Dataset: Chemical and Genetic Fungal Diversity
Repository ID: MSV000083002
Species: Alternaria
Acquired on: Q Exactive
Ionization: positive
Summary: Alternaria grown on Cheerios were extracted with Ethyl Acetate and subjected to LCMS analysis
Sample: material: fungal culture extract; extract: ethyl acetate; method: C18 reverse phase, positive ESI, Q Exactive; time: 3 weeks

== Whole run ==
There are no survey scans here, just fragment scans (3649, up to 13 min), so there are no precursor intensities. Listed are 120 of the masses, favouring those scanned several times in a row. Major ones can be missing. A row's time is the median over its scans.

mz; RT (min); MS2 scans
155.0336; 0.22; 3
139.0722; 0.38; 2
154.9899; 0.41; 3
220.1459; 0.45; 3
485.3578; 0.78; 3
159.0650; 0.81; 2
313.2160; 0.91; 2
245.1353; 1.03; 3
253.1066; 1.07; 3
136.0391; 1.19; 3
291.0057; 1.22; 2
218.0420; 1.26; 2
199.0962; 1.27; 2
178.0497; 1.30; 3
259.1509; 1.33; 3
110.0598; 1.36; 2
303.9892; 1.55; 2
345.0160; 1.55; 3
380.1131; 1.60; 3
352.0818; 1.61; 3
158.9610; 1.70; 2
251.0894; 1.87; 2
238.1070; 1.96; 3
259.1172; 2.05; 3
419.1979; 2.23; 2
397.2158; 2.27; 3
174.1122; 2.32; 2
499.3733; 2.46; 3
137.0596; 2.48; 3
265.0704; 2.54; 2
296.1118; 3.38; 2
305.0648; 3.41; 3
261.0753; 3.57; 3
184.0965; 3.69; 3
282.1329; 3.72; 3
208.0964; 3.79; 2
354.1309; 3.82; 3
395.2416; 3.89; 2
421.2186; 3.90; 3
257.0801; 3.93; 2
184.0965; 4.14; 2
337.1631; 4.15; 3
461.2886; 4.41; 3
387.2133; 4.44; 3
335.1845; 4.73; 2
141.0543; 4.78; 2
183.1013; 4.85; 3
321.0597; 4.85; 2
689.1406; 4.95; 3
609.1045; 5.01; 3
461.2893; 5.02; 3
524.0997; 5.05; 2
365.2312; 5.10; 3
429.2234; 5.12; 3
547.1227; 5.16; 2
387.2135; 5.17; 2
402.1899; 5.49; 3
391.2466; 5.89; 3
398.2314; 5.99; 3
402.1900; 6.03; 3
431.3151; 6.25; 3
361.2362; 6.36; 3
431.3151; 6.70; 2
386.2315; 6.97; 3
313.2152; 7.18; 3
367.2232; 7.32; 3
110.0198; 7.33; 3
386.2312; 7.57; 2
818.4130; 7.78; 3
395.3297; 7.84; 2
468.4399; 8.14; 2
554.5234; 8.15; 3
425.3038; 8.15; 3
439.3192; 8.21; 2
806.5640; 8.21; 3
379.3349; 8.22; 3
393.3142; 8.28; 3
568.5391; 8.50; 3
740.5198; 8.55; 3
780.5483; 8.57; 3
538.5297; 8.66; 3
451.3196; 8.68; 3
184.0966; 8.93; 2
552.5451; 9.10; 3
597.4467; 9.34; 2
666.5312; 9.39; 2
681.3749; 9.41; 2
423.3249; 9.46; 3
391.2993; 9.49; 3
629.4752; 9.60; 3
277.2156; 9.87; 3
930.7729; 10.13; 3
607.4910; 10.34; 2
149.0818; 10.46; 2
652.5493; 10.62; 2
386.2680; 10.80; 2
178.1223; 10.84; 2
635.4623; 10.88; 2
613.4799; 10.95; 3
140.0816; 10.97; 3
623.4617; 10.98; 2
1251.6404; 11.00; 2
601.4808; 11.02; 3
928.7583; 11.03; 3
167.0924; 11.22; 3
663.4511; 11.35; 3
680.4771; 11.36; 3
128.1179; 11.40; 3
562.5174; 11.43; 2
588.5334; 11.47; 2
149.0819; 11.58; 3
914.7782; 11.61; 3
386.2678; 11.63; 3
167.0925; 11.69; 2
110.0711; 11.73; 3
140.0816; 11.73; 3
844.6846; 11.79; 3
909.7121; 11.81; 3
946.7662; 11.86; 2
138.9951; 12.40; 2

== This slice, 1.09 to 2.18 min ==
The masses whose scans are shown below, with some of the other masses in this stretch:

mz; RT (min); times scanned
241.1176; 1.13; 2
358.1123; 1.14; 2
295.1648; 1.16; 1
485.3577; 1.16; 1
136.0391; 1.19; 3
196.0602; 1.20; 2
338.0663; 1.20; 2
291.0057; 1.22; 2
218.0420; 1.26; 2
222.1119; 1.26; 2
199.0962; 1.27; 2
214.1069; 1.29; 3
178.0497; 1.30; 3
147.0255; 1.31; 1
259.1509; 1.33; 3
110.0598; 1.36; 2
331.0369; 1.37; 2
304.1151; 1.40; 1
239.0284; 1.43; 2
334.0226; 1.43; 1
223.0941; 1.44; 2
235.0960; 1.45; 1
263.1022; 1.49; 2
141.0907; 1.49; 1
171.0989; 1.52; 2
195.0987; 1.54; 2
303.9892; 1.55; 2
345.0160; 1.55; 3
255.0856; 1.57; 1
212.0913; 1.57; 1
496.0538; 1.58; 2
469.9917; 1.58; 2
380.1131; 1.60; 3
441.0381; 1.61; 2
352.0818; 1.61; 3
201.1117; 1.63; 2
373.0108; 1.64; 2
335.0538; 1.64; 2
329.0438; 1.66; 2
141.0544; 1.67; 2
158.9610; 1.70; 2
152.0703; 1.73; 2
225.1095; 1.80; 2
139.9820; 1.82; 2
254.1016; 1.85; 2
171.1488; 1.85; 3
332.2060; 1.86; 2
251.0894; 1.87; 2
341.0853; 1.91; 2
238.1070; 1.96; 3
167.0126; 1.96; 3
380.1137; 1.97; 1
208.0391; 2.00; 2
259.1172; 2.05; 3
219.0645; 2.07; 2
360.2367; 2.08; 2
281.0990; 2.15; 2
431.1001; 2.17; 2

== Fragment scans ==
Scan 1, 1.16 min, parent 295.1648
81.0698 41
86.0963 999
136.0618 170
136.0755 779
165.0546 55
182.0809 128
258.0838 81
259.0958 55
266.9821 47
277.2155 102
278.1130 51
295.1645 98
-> Ion C15H23N2O4+, likely [M+H]+ of C15H22N2O4; structure open. Class: Carboxylic acids and derivatives.
Peak assignments: m/z 81.0698 C6H9+ | m/z 86.0963 C5H12N+ | m/z 136.0755 C8H10NO+ (loss of C7H13NO3) | m/z 165.0546 C9H9O3+ (loss of C6H14N2O) | m/z 182.0809 C9H12NO3+ (loss of C6H11NO) | m/z 295.1645 precursor

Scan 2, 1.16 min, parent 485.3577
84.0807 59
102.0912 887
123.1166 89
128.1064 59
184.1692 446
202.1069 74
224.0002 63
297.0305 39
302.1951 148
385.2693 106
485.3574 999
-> Ion C26H49N2O6+, likely [M+H]+ of C26H48N2O6; structure open. Class: Piperidines.
Chance of each structure for C26H48N2O6 [M+H]+: 0.49 CC1(C)CC(OC(=O)CCC(=O)OC2CC(C)(C)N(CCO)C(C)(C)C2)CC(C)(C)N1CCO | 0.05 CCON1C(C)(C)CC(OC(=O)CCC(=O)OC2CC(C)(C)N(OCC)C(C)(C)C2)CC1(C)C | 0.46 something else
Peak assignments: m/z 84.0807 C5H10N+ | m/z 102.0912 C5H12NO+ | m/z 123.1166 C9H15+ | m/z 128.1064 C7H14NO+ | m/z 184.1692 C11H22NO+ | m/z 202.1069 C9H16NO4+ | m/z 302.1951 C15H28NO5+ (loss of C11H21NO) | m/z 385.2693 C20H37N2O5+ (loss of C6H12O) | m/z 485.3574 precursor

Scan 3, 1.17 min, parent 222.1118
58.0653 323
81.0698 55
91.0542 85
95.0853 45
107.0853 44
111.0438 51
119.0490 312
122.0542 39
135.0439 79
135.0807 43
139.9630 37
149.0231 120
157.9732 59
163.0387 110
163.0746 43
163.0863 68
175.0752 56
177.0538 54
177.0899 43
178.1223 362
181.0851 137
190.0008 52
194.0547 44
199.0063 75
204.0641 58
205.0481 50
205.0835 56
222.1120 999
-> The ion is C12H16NO3+.
Peak assignments: m/z 58.0653 C3H8N+ (loss of C9H8O3) | m/z 81.0698 C6H9+ (loss of C6H7NO3) | m/z 91.0542 C7H7+ (loss of C5H9NO3) | m/z 95.0853 C7H11+ (loss of C5H5NO3) | m/z 107.0853 C8H11+ (loss of C4H5NO3) | m/z 111.0438 C6H7O2+ (loss of C6H9NO) | m/z 119.0490 C8H7O+ (loss of C4H9NO2) | m/z 135.0439 C8H7O2+ (loss of C4H9NO) | m/z 135.0807 C9H11O+ (loss of C3H5NO2) | m/z 149.0231 C8H5O3+ (loss of C4H11N) | m/z 163.0387 C9H7O3+ (loss of C3H9N) | m/z 163.0746 C10H11O2+ (loss of C2H5NO) | m/z 175.0752 C11H11O2+ (loss of CH5NO) | m/z 177.0538 C10H9O3+ (loss of C2H7N) | m/z 177.0899 C11H13O2+ (loss of CH3NO) | m/z 178.1223 C11H16NO+ (loss of CO2) | m/z 181.0851 C10H13O3+ (loss of C2H3N) | m/z 222.1120 precursor

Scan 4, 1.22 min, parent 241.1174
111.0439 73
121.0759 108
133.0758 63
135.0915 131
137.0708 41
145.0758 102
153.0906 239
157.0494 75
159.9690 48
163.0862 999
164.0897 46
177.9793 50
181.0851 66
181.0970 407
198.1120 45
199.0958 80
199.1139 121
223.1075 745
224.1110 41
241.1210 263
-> Ion C11H17N2O4+, likely [M+H]+ of C11H16N2O4; structure open.
Peak assignments: m/z 111.0439 C6H7O2+ (loss of C5H10N2O2) | m/z 121.0759 C7H9N2+ (loss of C4H8O4) | m/z 133.0758 C8H9N2+ (loss of C3H8O4) | m/z 135.0915 C8H11N2+ (loss of C3H6O4) | m/z 137.0708 C7H9N2O+ (loss of C4H8O3) | m/z 145.0758 C9H9N2+ | m/z 153.0906 C9H13O2+ (loss of C2H4N2O2) | m/z 157.0494 C7H9O4+ (loss of C4H8N2) | m/z 163.0862 C9H11N2O+ (loss of C2H6O3) | m/z 181.0851 C10H13O3+ (loss of CH4N2O) | m/z 181.0970 C9H13N2O2+ (loss of C2H4O2) | m/z 198.1120 C10H16NO3+ (loss of HNCO) | m/z 199.0958 C10H15O4+ (loss of CH2N2) | m/z 223.1075 C11H15N2O3+ (loss of H2O)

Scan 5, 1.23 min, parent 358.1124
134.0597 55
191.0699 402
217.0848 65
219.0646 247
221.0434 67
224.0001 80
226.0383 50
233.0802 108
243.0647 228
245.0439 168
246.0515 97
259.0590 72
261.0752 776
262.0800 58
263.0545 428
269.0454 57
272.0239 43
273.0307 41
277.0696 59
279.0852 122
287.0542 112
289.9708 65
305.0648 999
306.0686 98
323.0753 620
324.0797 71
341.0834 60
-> Ion C15H20NO9+, likely [M+NH4]+ of C15H16O9; structure open.
Peak assignments: m/z 191.0699 C11H11O3+ (loss of C4H9NO6) | m/z 217.0848 C13H13O3+ (loss of C2H7NO6) | m/z 219.0646 C12H11O4+ (loss of C3H9NO5) | m/z 221.0434 C11H9O5+ (loss of C4H11NO4) | m/z 233.0802 C13H13O4+ (loss of C2H7NO5) | m/z 243.0647 C14H11O4+ | m/z 245.0439 C13H9O5+ | m/z 259.0590 C14H11O5+ | m/z 261.0752 C14H13O5+ | m/z 263.0545 C13H11O6+ | m/z 277.0696 C14H13O6+ | m/z 279.0852 C14H15O6+ (loss of CH5NO3) | m/z 287.0542 C15H11O6+ | m/z 305.0648 C15H13O7+ (loss of 2 H2O + NH3) | m/z 323.0753 C15H15O8+ (loss of H2O + NH3)

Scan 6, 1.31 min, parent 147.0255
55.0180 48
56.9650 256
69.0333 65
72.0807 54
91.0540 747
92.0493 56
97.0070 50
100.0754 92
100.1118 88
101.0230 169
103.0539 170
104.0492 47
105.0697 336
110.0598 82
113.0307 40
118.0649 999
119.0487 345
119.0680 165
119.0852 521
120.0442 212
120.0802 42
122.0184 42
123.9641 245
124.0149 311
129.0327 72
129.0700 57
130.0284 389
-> No annotation.

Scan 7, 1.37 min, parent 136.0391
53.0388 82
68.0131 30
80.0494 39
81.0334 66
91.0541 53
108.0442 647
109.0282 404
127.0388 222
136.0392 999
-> The ion is C7H6NO2+.
Peak assignments: m/z 53.0388 C4H5+ (loss of C3HNO2) | m/z 68.0131 C3H2NO+ (loss of C4H4O) | m/z 80.0494 C5H6N+ (loss of C2O2) | m/z 81.0334 C5H5O+ (loss of C2HNO) | m/z 108.0442 C6H6NO+ (loss of CO) | m/z 109.0282 C6H5O2+ (loss of HCN) | m/z 136.0392 precursor

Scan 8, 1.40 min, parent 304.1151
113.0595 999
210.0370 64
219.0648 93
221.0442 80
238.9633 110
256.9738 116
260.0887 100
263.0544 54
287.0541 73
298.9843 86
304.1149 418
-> Ion C14H19NNaO5+, likely [M+Na]+ of C14H19NO5; structure open.
Peak assignments: m/z 113.0595 C6H9O2+ (loss of C8H10NNaO3) | m/z 210.0370 C7H9NNaO5+ (loss of C7H10) | m/z 219.0648 C12H11O4+ | m/z 221.0442 C11H9O5+ | m/z 260.0887 C12H15NNaO4+ (loss of C2H4O) | m/z 304.1149 precursor

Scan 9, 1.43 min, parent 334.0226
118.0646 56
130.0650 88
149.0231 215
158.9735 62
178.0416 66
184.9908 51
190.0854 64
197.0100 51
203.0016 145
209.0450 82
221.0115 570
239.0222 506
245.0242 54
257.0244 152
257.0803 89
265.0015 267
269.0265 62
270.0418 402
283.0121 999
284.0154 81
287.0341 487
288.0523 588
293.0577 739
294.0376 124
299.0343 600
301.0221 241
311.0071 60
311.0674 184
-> Low-mass fragments fit 130.0650 C9H8N+, 118.0646 C8H8N+.

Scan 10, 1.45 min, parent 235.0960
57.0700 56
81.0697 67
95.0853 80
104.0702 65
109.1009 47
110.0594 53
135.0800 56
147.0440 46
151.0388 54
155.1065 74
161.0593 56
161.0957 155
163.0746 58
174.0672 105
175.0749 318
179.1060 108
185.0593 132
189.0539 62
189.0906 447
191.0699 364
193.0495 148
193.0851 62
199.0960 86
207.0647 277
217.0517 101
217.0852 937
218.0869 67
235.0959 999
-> Ion C13H15O4+, likely [M+H]+ of C13H14O4; structure open.
Peak assignments: m/z 57.0700 C4H9+ (loss of C9H6O4) | m/z 81.0697 C6H9+ (loss of C7H6O4) | m/z 95.0853 C7H11+ (loss of C6H4O4) | m/z 135.0800 C9H11O+ (loss of C4H4O3) | m/z 147.0440 C9H7O2+ (loss of C4H8O2) | m/z 151.0388 C8H7O3+ (loss of C5H8O) | m/z 161.0593 C10H9O2+ (loss of C3H6O2) | m/z 161.0957 C11H13O+ (loss of C2H2O3) | m/z 163.0746 C10H11O2+ (loss of C3H4O2) | m/z 174.0672 C11H10O2+• | m/z 175.0749 C11H11O2+ (loss of C2H4O2) | m/z 179.1060 C11H15O2+ (loss of C2O2) | m/z 185.0593 C12H9O2+ | m/z 189.0539 C11H9O3+ (loss of C2H6O) | m/z 189.0906 C12H13O2+ (loss of CH2O2) | m/z 191.0699 C11H11O3+ (loss of C2H4O) | m/z 193.0495 C10H9O4+ (loss of C3H6) | m/z 193.0851 C11H13O3+ (loss of C2H2O) | m/z 207.0647 C11H11O4+ (loss of C2H4) | m/z 217.0852 C13H13O3+ (loss of H2O) | m/z 235.0959 precursor

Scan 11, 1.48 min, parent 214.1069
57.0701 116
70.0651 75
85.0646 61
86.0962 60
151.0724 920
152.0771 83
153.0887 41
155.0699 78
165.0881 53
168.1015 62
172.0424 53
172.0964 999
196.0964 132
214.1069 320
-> The ion is C10H16NO4+.
Peak assignments: m/z 57.0701 C4H9+ (loss of C6H7NO4) | m/z 70.0651 C4H8N+ (loss of C6H8O4) | m/z 85.0646 C5H9O+ (loss of C5H7NO3) | m/z 86.0962 C5H12N+ (loss of C5H4O4) | m/z 155.0699 C8H11O3+ (loss of C2H5NO) | m/z 168.1015 C9H14NO2+ (loss of CH2O2) | m/z 172.0964 C8H14NO3+ (loss of C2H2O) | m/z 196.0964 C10H14NO3+ (loss of H2O) | m/z 214.1069 precursor

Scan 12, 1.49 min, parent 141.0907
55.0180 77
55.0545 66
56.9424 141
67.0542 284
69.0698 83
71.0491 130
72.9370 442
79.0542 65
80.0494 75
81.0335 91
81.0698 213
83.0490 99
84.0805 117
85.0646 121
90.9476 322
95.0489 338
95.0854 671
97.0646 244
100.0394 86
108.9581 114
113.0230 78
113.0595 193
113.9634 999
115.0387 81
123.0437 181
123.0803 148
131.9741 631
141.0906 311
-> Neutral losses: C2H4 to 113.0595, CH2O2 to 95.0854, C2H6O to 95.0489, C2H4O2 to 81.0698. Low-mass fragments fit 123.0803 C8H11O+, 113.0595 C6H9O2+, 97.0646 C6H9O+, 95.0854 C7H11+, 95.0489 C6H7O+, 85.0646 C5H9O+, 84.0805 C5H10N+, 83.0490 C5H7O+, 81.0698 C6H9+, 81.0335 C5H5O+, 80.0494 C5H6N+, 79.0542 C6H7+, 71.0491 C4H7O+, 69.0698 C5H9+, 67.0542 C5H7+, 55.0545 C4H7+, 55.0180 C3H3O+.

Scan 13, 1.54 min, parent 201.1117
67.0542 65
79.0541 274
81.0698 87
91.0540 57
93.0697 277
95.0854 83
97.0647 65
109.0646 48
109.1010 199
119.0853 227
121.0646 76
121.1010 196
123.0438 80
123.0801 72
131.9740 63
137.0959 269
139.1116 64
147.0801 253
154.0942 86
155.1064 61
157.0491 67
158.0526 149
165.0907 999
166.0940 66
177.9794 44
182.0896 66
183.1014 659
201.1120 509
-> The ion is C10H17O4+.
Peak assignments: m/z 67.0542 C5H7+ (loss of C5H10O4) | m/z 79.0541 C6H7+ (loss of C4H10O4) | m/z 81.0698 C6H9+ (loss of C4H8O4) | m/z 91.0540 C7H7+ | m/z 93.0697 C7H9+ (loss of C3H8O4) | m/z 95.0854 C7H11+ (loss of C3H6O4) | m/z 97.0647 C6H9O+ (loss of C4H8O3) | m/z 109.0646 C7H9O+ (loss of C3H8O3) | m/z 109.1010 C8H13+ (loss of C2H4O4) | m/z 119.0853 C9H11+ | m/z 121.0646 C8H9O+ | m/z 123.0438 C7H7O2+ | m/z 123.0801 C8H11O+ (loss of C2H6O3) | m/z 137.0959 C9H13O+ (loss of CH2O2 + H2O) | m/z 139.1116 C9H15O+ (loss of CH2O3) | m/z 147.0801 C10H11O+ (loss of 3 H2O) | m/z 155.1064 C9H15O2+ (loss of CH2O2) | m/z 157.0491 C7H9O4+ (loss of C3H8) | m/z 165.0907 C10H13O2+ (loss of 2 H2O) | m/z 183.1014 C10H15O3+ (loss of H2O) | m/z 201.1120 precursor

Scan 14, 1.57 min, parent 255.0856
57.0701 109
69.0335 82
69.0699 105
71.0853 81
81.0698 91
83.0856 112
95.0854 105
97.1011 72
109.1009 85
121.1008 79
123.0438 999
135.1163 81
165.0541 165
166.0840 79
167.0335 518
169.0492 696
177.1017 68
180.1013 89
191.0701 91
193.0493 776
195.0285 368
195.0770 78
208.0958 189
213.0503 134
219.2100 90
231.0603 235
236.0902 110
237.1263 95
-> Ion C12H15O6+, likely [M+H]+ of C12H14O6; structure open.
Chance of each structure for C12H14O6 [M+H]+: 0.11 CC(O)CC(=O)c1c(O)cc(O)cc1CC(=O)O (in silico) | 0.89 something else
Peak assignments: m/z 57.0701 C4H9+ (loss of C8H6O6) | m/z 69.0335 C4H5O+ (loss of C8H10O5) | m/z 69.0699 C5H9+ (loss of C7H6O6) | m/z 71.0853 C5H11+ (loss of C7H4O6) | m/z 81.0698 C6H9+ (loss of C6H6O6) | m/z 83.0856 C6H11+ (loss of C6H4O6) | m/z 95.0854 C7H11+ (loss of C5H4O6) | m/z 109.1009 C8H13+ (loss of C4H2O6) | m/z 123.0438 C7H7O2+ (loss of C5H8O4) | m/z 165.0541 C9H9O3+ (loss of C3H6O3) | m/z 167.0335 C8H7O4+ (loss of C4H8O2) | m/z 169.0492 C8H9O4+ (loss of C4H6O2) | m/z 191.0701 C11H11O3+ (loss of CH2O2 + H2O) | m/z 193.0493 C10H9O4+ (loss of C2H6O2) | m/z 195.0285 C9H7O5+ (loss of C3H8O)

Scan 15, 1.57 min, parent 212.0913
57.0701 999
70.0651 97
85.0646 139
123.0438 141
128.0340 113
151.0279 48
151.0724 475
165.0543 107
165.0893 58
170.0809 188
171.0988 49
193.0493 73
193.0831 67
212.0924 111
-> The ion is C10H14NO4+.
Peak assignments: m/z 57.0701 C4H9+ (loss of C6H5NO4) | m/z 70.0651 C4H8N+ (loss of C6H6O4) | m/z 85.0646 C5H9O+ (loss of C5H5NO3) | m/z 123.0438 C7H7O2+ (loss of C3H7NO2) | m/z 128.0340 C5H6NO3+ (loss of C5H8O) | m/z 165.0543 C9H9O3+ (loss of CH5NO) | m/z 170.0809 C8H12NO3+ (loss of C2H2O) | m/z 212.0924 precursor

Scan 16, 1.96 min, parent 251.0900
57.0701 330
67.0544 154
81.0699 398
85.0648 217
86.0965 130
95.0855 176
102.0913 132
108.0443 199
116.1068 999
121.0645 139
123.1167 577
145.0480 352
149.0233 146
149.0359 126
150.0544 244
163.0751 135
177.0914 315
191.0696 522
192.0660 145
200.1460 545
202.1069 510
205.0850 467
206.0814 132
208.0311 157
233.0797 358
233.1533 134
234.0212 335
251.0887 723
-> Neutral losses: H2O to 233.0797, CH2O2 to 205.0850, C2H4O2 to 191.0696. Low-mass fragments fit 123.1167 C9H15+, 121.0645 C8H9O+, 116.1068 C6H14NO+, 108.0443 C6H6NO+, 102.0913 C5H12NO+, 95.0855 C7H11+, 86.0965 C5H12N+, 85.0648 C5H9O+, 81.0699 C6H9+, 67.0544 C5H7+, 57.0701 C4H9+.

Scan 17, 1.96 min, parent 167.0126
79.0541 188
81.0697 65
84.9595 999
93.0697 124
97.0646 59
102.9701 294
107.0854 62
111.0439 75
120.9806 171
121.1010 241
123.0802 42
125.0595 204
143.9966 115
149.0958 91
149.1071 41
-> Likely calcium adduct ion: CaC5H7N2O2+. A better scan would help confirm this.

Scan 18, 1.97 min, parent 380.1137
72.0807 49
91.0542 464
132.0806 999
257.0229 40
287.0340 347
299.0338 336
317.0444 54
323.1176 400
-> Low-mass fragments fit 132.0806 C9H10N+, 91.0542 C7H7+.

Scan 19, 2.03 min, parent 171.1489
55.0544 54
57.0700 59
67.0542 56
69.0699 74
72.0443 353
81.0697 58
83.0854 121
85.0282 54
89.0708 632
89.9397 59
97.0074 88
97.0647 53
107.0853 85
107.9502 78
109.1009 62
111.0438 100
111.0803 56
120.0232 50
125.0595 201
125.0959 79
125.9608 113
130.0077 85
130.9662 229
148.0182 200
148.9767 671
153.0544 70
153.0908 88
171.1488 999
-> Tentative composition C9H19N2O+.

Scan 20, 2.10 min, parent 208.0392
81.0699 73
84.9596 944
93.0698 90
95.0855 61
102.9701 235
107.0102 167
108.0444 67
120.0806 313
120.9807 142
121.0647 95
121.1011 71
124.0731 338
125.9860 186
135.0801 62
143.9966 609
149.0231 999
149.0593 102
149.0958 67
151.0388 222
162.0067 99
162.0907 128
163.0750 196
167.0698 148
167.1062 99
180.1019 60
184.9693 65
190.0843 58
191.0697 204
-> Reads as inorganic or metal-containing ion. A better scan would help confirm this.

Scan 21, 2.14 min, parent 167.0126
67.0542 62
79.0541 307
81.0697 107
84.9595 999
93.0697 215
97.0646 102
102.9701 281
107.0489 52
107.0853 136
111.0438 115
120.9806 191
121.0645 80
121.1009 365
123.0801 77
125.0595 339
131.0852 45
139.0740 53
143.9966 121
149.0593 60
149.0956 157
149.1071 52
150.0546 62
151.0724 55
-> Likely calcium adduct ion: CaC5H7N2O2+. A better scan would help confirm this.

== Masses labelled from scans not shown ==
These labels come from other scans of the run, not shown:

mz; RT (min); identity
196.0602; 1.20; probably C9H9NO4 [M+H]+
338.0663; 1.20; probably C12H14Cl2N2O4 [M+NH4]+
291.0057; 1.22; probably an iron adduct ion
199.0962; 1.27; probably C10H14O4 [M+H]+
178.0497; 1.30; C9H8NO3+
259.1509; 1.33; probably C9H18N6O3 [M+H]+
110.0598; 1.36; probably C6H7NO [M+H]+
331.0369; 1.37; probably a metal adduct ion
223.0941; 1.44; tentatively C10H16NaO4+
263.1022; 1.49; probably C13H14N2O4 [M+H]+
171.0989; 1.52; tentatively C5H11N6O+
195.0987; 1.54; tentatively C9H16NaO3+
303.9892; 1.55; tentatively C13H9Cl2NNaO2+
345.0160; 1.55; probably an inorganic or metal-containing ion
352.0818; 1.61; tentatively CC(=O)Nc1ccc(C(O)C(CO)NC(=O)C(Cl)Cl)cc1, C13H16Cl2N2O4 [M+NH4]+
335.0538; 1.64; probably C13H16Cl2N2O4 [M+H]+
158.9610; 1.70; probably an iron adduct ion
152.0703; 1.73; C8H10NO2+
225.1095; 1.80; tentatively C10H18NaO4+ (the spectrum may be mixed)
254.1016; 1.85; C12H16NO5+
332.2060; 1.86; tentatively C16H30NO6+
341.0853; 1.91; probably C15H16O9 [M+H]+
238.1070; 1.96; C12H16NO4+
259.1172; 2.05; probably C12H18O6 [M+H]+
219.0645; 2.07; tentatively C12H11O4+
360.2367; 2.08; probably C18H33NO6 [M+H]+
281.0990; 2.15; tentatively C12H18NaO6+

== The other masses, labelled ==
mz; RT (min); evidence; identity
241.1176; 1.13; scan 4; probably C11H16N2O4 [M+H]+
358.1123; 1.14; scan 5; probably C15H16O9 [M+NH4]+
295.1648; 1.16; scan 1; probably C15H22N2O4 [M+H]+
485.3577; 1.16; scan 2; probably C26H48N2O6 [M+H]+
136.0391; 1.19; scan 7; C7H6NO2+
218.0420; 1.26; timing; probably [M+Na]+ of the molecule that gives 196.0602 (C9H9NO4)
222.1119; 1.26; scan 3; C12H16NO3+
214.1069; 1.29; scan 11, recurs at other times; C10H16NO4+ (perhaps background, or a peak's tail)
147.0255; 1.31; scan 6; unassigned
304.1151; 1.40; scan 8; probably C14H19NO5 [M+Na]+
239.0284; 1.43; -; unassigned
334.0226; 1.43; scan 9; unassigned
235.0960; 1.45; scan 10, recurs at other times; probably C13H14O4 [M+H]+ (perhaps background, or a peak's tail)
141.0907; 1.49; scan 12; unassigned
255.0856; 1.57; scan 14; probably C12H14O6 [M+H]+
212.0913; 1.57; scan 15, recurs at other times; C10H14NO4+ (perhaps background, or a peak's tail)
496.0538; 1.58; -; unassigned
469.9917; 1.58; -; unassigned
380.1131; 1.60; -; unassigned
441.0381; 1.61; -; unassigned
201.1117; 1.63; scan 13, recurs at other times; C10H17O4+ (perhaps background, or a peak's tail)
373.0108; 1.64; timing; probably [M+K]+ of the molecule that gives 352.0818 (tentatively CC(=O)Nc1ccc(C(O)C(CO)NC(=O)C(Cl)Cl)cc1)
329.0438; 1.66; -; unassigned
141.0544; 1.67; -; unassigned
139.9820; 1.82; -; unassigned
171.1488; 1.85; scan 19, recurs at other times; tentatively C9H19N2O+ (perhaps background, or a peak's tail)
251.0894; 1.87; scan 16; unassigned
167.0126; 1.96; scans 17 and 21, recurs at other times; probably a calcium adduct ion (perhaps background, or a peak's tail)
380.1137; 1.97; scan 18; unassigned
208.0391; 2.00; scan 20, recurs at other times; probably an inorganic or metal-containing ion (perhaps background, or a peak's tail)
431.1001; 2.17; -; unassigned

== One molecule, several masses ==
- At 1.20 min, 2 masses probably come from one molecule, C9H9NO4: 196.0602 [M+H]+ and 218.0420 [M+Na]+.
- At 1.61 min, 2 masses probably come from one molecule, tentatively CC(=O)Nc1ccc(C(O)C(CO)NC(=O)C(Cl)Cl)cc1 (C13H16Cl2N2O4): 352.0818 [M+NH4]+ and 373.0108 [M+K]+.